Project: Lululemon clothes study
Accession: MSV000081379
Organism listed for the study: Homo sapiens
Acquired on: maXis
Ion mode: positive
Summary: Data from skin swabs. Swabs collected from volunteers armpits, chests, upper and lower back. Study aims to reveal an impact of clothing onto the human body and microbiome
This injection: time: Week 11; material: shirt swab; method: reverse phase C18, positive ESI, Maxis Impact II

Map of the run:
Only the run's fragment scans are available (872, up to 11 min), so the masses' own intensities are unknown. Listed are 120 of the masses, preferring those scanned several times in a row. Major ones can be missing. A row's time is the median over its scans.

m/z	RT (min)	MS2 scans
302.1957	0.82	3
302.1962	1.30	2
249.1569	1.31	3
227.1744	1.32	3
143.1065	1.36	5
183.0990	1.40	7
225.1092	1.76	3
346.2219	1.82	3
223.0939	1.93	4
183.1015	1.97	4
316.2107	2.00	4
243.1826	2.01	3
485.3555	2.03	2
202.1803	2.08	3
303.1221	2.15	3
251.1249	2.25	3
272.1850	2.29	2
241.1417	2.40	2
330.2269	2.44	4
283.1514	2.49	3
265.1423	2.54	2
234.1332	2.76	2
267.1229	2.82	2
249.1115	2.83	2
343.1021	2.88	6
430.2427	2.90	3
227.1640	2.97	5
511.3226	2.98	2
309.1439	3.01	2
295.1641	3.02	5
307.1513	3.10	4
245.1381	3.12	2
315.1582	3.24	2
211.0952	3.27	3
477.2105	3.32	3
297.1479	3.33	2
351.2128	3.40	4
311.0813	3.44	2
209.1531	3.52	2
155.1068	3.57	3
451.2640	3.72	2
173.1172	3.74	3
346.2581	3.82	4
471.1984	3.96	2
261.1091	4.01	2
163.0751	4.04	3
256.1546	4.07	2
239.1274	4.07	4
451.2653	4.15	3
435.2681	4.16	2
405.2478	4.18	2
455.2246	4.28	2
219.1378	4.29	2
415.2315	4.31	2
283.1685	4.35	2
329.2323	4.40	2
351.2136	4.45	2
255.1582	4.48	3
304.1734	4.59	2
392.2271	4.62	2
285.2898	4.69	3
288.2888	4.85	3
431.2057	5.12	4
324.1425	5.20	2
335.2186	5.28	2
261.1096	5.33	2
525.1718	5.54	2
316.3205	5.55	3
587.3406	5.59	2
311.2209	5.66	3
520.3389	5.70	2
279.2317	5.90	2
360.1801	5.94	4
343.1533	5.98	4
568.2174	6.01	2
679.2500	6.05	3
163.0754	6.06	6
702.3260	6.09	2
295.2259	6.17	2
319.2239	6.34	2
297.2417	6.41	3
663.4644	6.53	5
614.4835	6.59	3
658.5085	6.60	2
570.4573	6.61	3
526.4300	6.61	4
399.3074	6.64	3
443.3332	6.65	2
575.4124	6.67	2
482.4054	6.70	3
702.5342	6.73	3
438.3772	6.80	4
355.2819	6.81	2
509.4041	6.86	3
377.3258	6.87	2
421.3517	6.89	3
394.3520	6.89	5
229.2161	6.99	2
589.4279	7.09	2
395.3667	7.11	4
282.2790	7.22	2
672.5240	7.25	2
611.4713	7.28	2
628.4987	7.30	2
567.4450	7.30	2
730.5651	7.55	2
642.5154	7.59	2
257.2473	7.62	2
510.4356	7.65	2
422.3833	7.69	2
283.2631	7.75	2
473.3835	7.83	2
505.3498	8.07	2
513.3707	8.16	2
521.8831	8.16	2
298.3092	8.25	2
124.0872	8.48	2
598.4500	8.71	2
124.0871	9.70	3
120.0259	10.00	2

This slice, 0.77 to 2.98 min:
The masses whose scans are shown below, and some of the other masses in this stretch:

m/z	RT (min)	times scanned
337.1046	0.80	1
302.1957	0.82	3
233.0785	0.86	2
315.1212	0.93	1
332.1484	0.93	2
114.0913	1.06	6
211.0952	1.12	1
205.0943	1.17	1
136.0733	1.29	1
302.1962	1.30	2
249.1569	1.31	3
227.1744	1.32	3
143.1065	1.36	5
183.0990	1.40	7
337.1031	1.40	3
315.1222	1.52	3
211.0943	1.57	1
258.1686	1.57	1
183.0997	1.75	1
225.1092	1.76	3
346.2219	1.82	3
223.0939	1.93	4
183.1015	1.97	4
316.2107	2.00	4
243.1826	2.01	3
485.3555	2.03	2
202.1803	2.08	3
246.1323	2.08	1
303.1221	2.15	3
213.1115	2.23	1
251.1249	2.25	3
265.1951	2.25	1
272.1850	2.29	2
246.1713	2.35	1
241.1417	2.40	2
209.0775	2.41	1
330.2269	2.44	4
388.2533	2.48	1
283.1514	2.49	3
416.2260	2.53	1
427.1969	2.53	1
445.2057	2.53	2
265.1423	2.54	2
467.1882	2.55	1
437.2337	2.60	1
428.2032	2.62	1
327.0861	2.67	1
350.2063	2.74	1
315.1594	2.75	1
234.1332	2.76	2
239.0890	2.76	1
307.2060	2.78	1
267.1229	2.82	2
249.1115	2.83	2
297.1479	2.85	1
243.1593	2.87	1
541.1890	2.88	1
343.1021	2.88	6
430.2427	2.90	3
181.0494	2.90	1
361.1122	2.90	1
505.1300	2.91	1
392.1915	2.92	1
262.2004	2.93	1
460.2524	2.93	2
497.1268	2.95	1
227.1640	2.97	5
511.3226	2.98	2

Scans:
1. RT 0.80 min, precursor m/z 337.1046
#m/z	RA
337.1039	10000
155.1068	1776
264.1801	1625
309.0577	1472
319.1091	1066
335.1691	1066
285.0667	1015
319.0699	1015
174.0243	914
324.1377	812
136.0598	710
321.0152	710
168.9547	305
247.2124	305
The ion is C18H18NaO5+. Another ion of the same compound would help confirm this.

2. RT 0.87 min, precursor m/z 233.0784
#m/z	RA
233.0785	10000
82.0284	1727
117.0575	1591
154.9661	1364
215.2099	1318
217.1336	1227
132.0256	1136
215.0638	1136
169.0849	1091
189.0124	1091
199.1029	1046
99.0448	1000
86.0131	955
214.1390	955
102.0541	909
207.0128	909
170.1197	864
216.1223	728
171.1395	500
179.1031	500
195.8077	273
Ion formula probably C11H14NaO4+. Another ion of the same compound would help confirm this.

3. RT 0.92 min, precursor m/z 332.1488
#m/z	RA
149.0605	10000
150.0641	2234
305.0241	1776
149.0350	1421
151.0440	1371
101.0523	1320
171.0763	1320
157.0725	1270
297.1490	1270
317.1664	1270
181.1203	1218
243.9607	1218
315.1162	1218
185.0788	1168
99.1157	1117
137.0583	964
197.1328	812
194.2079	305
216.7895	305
[M+NH4]+ of C18H18O5, probably Diethylene glycol dibenzoate, O=C(OCCOCCOC(=O)c1ccccc1)c1ccccc1. This scan alone may not settle the call.
Chance of each structure for C18H18O5 [M+NH4]+:
- Diethylene glycol dibenzoate, O=C(OCCOCCOC(=O)c1ccccc1)c1ccccc1 (0.73)
- none of these (0.27)
Assigned peaks:
- 99.1157: C7H15+
- 137.0583: C8H9O2+ (piece *COC(=O)c1ccccc1)
- 149.0605: C9H9O2+ (piece *CCOC(=O)c1ccccc1)
- 181.1203: C11H17O2+
- 185.0788: C9H13O4+
- 197.1328: C15H17+

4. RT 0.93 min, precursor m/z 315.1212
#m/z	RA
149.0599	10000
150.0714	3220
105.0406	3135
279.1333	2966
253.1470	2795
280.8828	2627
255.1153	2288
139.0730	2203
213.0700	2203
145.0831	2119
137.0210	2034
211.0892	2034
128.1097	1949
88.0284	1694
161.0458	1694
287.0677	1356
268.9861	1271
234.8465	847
Ion formula probably C18H19O5+. This scan alone may not settle the call. Much of the strong signal is not assigned to this ion.

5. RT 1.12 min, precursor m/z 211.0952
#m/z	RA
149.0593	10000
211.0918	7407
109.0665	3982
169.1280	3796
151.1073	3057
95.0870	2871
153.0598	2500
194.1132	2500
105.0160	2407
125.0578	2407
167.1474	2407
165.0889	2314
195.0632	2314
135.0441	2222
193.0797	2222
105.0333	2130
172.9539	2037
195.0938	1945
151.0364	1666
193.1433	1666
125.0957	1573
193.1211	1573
Losses from the precursor: CH2O2 to 165.0889, C3H2O3 to 125.0957. Fragments with one fitting formula: 95.0870 C7H11+.

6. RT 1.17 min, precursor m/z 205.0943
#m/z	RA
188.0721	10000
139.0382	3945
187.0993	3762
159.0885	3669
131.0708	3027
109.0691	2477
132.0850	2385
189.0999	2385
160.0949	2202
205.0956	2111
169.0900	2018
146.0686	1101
Ion formula probably C6H13N4O4+. May be an in-source fragment.

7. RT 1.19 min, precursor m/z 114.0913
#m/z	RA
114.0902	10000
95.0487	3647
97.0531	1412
The ion is C6H12NO+. This scan alone may not settle the call.

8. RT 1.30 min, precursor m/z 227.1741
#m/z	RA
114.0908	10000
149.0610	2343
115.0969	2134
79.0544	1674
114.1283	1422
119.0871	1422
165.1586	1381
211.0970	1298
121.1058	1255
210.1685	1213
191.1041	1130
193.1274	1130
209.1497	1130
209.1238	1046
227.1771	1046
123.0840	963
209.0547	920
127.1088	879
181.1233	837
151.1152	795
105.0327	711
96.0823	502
The ion is C12H23N2O2+. This scan alone may not settle the call.
Assigned peaks:
- 79.0544: C6H7+
- 96.0823: C6H10N+
- 105.0327: C7H5O+
- 114.0908: C6H12NO+
- 114.1283: C7H16N+
- 119.0871: C9H11+
- 181.1233: C11H17O2+
- 227.1771: C12H23N2O2+ (precursor)

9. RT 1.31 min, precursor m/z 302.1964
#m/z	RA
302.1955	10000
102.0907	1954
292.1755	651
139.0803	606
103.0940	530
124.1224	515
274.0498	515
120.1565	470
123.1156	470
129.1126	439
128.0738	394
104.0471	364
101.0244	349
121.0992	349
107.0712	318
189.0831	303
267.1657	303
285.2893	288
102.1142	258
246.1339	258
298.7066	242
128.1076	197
The ion is C15H28NO5+. This scan alone may not settle the call.

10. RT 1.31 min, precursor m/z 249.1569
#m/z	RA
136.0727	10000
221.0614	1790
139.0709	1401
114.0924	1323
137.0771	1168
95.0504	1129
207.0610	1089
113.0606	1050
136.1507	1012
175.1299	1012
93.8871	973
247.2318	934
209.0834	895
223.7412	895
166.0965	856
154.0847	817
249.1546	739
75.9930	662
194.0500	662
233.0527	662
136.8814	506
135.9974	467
The ion is C12H22N2NaO2+. This scan alone may not settle the call.
Assigned peaks:
- 95.0504: C6H7O+
- 113.0606: C6H9O2+
- 114.0924: C6H12NO+
- 136.0727: C6H11NNaO+
- 249.1546: C12H22N2NaO2+ (precursor)

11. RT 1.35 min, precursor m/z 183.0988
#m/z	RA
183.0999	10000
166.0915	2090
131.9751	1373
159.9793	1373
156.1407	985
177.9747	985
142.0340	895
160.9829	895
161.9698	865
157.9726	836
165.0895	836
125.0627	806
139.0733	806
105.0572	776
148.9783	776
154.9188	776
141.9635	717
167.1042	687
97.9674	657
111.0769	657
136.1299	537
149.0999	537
Ion formula probably C8H16NaO3+. This scan alone may not settle the call.

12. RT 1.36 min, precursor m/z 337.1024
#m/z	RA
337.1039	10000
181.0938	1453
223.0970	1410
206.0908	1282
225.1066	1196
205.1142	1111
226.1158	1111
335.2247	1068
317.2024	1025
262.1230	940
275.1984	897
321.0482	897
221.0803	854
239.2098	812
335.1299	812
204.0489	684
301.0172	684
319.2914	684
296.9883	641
Ion formula probably C18H18NaO5+. Another ion of the same compound would help confirm this.

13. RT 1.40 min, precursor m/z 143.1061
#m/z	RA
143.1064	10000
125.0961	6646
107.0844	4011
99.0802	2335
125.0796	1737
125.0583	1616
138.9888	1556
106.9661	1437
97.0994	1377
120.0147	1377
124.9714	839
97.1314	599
Ion C8H15O2+, likely [M+H]+ of C8H14O2; structure open.
Chance of each structure for C8H14O2 [M+H]+:
- 6,7-dimethyloxepan-2-one, CC1CCCC(=O)OC1C (0.11)
- 4-butyloxolan-2-one, CCCCC1COC(=O)C1 (0.03)
- none of these (0.86)
Assigned peaks:
- 97.0994: C7H13+
- 99.0802: C6H11O+
- 107.0844: C8H11+
- 125.0961: C8H13O+
- 143.1064: C8H15O2+ (precursor)

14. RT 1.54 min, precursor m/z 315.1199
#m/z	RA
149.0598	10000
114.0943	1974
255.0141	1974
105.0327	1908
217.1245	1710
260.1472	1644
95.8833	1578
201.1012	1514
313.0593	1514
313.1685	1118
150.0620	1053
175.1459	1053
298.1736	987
[M+H]+ of C18H18O5; best candidate, uncertain: Diethylene glycol dibenzoate, O=C(OCCOCCOC(=O)c1ccccc1)c1ccccc1.
Chance of each structure for C18H18O5 [M+H]+:
- Diethylene glycol dibenzoate, O=C(OCCOCCOC(=O)c1ccccc1)c1ccccc1 (0.56)
- none of these (0.44)
Assigned peaks:
- 105.0327: C7H5O+
- 149.0598: C9H9O2+
- 217.1245: C14H17O2+

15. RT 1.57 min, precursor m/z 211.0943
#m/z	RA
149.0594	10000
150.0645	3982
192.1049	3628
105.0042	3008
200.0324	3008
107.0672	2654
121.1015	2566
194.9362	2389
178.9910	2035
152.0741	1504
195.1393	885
The ion is C11H15O4+. This scan alone may not settle the call.

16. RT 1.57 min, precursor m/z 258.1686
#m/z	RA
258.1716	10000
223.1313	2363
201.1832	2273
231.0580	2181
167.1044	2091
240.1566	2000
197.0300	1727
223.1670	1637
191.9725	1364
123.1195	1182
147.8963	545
Losses from the precursor: H2O to 240.1566, H2O + NH3 to 223.1313, C3H9NO2 to 167.1044.

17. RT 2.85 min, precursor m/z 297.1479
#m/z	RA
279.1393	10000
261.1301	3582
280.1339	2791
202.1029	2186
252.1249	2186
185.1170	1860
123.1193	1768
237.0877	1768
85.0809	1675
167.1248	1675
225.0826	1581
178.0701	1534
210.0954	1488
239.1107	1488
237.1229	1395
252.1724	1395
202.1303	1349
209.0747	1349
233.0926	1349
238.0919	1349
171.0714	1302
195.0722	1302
Losses from the precursor: H2O to 279.1393, CH3NO to 252.1249.

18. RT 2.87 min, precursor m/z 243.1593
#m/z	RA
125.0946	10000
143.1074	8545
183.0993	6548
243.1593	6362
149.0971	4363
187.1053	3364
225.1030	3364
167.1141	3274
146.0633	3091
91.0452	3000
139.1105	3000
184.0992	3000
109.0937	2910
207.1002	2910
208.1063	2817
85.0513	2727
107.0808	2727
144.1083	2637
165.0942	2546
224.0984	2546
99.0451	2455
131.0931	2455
Ion formula probably C13H23O4+. Much of the strong signal is not assigned to this ion.

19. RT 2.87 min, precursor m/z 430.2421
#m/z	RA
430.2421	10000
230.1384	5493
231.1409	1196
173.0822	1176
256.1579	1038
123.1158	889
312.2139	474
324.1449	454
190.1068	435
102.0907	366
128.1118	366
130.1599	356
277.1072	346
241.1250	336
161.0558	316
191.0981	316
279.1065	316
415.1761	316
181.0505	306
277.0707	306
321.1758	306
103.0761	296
[M+H]+ of C21H35NO8; best candidate, uncertain: COC(=O)CCC(=O)OCCN1C(C)(C)CC(OC(=O)CCC(=O)OC)CC1(C)C. This scan alone may not settle the call.
Chance of each structure for C21H35NO8 [M+H]+:
- COC(=O)CCC(=O)OCCN1C(C)(C)CC(OC(=O)CCC(=O)OC)CC1(C)C (0.54)
- none of these (0.46)
Assigned peaks:
- 102.0907: C5H12NO+
- 103.0761: C5H11O2+
- 123.1158: C9H15+
- 130.1599: C8H20N+
- 173.0822: C8H13O4+
- 181.0505: C9H9O4+
- 190.1068: C8H16NO4+
- 230.1384: C11H20NO4+
- 279.1065: C11H19O8+
- 312.2139: C17H30NO4+
- 430.2421: C21H36NO8+ (precursor)

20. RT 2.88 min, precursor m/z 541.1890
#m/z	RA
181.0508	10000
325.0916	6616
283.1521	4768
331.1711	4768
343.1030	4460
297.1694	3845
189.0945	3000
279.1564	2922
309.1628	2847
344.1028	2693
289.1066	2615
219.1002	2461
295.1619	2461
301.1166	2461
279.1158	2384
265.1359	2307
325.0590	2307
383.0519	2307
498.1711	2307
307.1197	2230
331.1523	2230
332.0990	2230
Unassigned.

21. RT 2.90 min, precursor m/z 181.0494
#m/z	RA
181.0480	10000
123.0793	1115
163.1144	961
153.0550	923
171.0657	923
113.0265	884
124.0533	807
Ion formula probably C9H9O4+. May be an in-source fragment.

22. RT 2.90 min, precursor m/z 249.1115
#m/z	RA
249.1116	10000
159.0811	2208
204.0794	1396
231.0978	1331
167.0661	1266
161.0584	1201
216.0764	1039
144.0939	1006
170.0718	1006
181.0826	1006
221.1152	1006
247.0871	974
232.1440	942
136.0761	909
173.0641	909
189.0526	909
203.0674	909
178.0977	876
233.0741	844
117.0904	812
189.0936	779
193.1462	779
Ion formula probably C14H17O4+.

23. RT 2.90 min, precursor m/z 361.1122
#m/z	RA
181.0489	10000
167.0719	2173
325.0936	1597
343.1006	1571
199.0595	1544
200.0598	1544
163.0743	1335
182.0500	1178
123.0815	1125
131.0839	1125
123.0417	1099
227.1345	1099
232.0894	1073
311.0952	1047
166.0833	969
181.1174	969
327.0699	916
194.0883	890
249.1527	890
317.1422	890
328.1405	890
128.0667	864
Ion formula probably C15H21O10+.
Chance of each structure for C15H20O10 [M+H]+:
- COc1cc(C(=O)OCC2OC(O)C(O)C(O)C2O)cc(OC)c1O (0.20)
- none of these (0.80)
Assigned peaks:
- 123.0815: C8H11O+
- 131.0839: C10H11+
- 163.0743: C10H11O2+
- 167.0719: C9H11O3+
- 181.0489: C9H9O4+
- 199.0595: C9H11O5+
- 311.0952: C11H19O10+
- 325.0936: C15H17O8+
- 327.0699: C14H15O9+
- 343.1006: C15H19O9+

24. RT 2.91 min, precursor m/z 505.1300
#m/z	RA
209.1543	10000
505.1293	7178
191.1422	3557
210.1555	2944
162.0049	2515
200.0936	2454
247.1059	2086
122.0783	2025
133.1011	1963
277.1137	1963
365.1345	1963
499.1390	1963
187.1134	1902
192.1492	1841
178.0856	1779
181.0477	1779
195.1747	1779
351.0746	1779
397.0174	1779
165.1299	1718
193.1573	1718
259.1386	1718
The ion is C22H26NaO12+. Another ion of the same compound would help confirm this.

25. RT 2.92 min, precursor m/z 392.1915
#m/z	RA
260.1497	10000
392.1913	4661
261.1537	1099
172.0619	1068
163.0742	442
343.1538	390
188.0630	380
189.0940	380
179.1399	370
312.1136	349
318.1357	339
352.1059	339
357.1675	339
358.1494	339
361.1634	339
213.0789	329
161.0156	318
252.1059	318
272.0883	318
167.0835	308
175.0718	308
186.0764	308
Ion C18H26N5O5+, likely [M+H]+ of C18H25N5O5; structure open. Likely class: Purine nucleosides. This scan alone may not settle the call.
Chance of each structure for C18H25N5O5 [M+H]+:
- CCCCCC(O)c1cnc2c3ncn(C4OC(CO)C(O)C4O)c3ncn12 (in silico) (0.17)
- CCCCCC(O)C#Cc1nc(N)c2ncn(C3OC(CO)C(O)C3O)c2n1 (0.10)
- none of these (0.73)

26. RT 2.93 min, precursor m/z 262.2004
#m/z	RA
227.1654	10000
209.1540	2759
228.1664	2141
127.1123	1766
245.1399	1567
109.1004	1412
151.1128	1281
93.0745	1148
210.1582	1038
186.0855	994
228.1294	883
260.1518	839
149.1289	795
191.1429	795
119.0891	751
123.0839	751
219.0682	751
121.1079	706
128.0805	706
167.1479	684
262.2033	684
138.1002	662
Ion formula probably C13H28NO4+. This scan alone may not settle the call.
Assigned peaks:
- 109.1004: C8H13+
- 127.1123: C8H15O+
- 151.1128: C10H15O+
- 191.1429: C13H19O+
- 209.1540: C13H21O2+
- 227.1654: C13H23O3+
- 262.2033: C13H28NO4+ (precursor)

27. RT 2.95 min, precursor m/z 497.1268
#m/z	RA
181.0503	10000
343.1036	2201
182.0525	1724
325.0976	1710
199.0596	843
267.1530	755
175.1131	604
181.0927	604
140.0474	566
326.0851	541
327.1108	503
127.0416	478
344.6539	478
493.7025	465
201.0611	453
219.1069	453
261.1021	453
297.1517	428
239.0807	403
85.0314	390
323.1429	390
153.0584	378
[M+H]+ of C22H24O13; a weak lead is COc1cc(C(=O)OCC2OC(Oc3cc(C(=O)O)ccc3O)C(O)C(O)C2O)cc(OC)c1O or something close to it.
Assigned peaks:
- 175.1131: C12H15O+
- 181.0503: C9H9O4+
- 199.0596: C9H11O5+
- 201.0611: C5H13O8+
- 297.1517: C19H21O3+
- 327.1108: C15H19O8+
- 343.1036: C15H19O9+

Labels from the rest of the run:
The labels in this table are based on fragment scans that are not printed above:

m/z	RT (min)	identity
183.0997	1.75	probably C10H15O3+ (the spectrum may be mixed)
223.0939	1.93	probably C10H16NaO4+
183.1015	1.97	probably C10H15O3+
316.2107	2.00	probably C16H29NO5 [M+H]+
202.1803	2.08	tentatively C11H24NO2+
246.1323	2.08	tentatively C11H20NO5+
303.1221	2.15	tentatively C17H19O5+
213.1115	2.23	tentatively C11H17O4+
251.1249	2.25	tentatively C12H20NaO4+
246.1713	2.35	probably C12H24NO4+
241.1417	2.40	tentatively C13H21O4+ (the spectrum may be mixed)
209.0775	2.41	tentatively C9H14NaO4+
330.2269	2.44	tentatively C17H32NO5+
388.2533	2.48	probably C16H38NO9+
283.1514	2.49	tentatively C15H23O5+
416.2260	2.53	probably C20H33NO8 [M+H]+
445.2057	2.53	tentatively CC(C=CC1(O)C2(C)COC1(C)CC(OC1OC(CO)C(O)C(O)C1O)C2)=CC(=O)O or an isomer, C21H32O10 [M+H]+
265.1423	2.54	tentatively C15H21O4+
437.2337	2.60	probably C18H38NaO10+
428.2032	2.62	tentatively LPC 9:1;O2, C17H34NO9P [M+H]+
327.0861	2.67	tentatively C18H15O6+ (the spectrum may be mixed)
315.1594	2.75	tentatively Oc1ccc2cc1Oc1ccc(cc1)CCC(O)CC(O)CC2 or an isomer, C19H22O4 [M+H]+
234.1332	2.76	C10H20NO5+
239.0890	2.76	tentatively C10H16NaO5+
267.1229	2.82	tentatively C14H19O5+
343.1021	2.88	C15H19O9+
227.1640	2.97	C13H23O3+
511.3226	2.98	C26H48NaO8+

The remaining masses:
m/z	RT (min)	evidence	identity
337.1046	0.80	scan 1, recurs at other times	probably C18H18NaO5+ (perhaps background, or a peak's tail)
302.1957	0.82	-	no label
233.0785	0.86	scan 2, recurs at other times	tentatively C11H14NaO4+ (perhaps background, or a peak's tail)
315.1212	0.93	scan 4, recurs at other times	tentatively C18H19O5+ (the spectrum may be mixed) (perhaps background, or a peak's tail)
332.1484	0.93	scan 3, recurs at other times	likely Diethylene glycol dibenzoate, C18H18O5 [M+NH4]+, usually a lab contaminant (perhaps background, or a peak's tail)
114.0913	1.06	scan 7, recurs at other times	probably C6H12NO+ (perhaps background, or a peak's tail)
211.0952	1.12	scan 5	no label
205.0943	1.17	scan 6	tentatively C6H13N4O4+
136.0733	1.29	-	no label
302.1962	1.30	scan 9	probably C15H28NO5+
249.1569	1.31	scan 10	probably C12H22N2NaO2+
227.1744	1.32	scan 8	probably C12H23N2O2+
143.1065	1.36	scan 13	probably C8H14O2 [M+H]+
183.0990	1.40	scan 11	tentatively C8H16NaO3+
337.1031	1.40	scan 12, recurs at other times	tentatively C18H18NaO5+ (perhaps background, or a peak's tail)
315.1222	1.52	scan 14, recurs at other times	tentatively Diethylene glycol dibenzoate, C18H18O5 [M+H]+, usually a lab contaminant (perhaps background, or a peak's tail)
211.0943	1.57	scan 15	probably C11H15O4+
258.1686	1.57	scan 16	no label
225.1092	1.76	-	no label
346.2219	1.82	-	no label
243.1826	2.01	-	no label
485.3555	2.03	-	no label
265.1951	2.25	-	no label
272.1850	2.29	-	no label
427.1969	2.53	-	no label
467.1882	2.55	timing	probably [M+Na]+ of the molecule that gives 445.2057 (C21H32O10)
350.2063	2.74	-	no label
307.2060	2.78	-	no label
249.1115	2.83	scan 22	tentatively C14H17O4+
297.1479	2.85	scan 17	no label
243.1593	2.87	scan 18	tentatively C13H23O4+ (the spectrum may be mixed)
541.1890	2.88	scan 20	no label
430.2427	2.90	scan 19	tentatively COC(=O)CCC(=O)OCCN1C(C)(C)CC(OC(=O)CCC(=O)OC)CC1(C)C, C21H35NO8 [M+H]+, usually a lab contaminant
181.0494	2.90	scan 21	tentatively C9H9O4+
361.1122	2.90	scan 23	tentatively C15H21O10+
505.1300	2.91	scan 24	probably C22H26NaO12+
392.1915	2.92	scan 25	probably C18H25N5O5 [M+H]+
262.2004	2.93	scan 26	tentatively C13H28NO4+
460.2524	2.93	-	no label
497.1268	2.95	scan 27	tentatively COc1cc(C(=O)OCC2OC(Oc3cc(C(=O)O)ccc3O)C(O)C(O)C2O)cc(OC)c1O or an isomer, C22H24O13 [M+H]+

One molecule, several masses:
- At 2.53 min, 2 masses probably come from one molecule, tentatively CC(C=CC1(O)C2(C)COC1(C)CC(OC1OC(CO)C(O)C(O)C1O)C2)=CC(=O)O or an isomer (C21H32O10): 445.2057 [M+H]+ and 467.1882 [M+Na]+.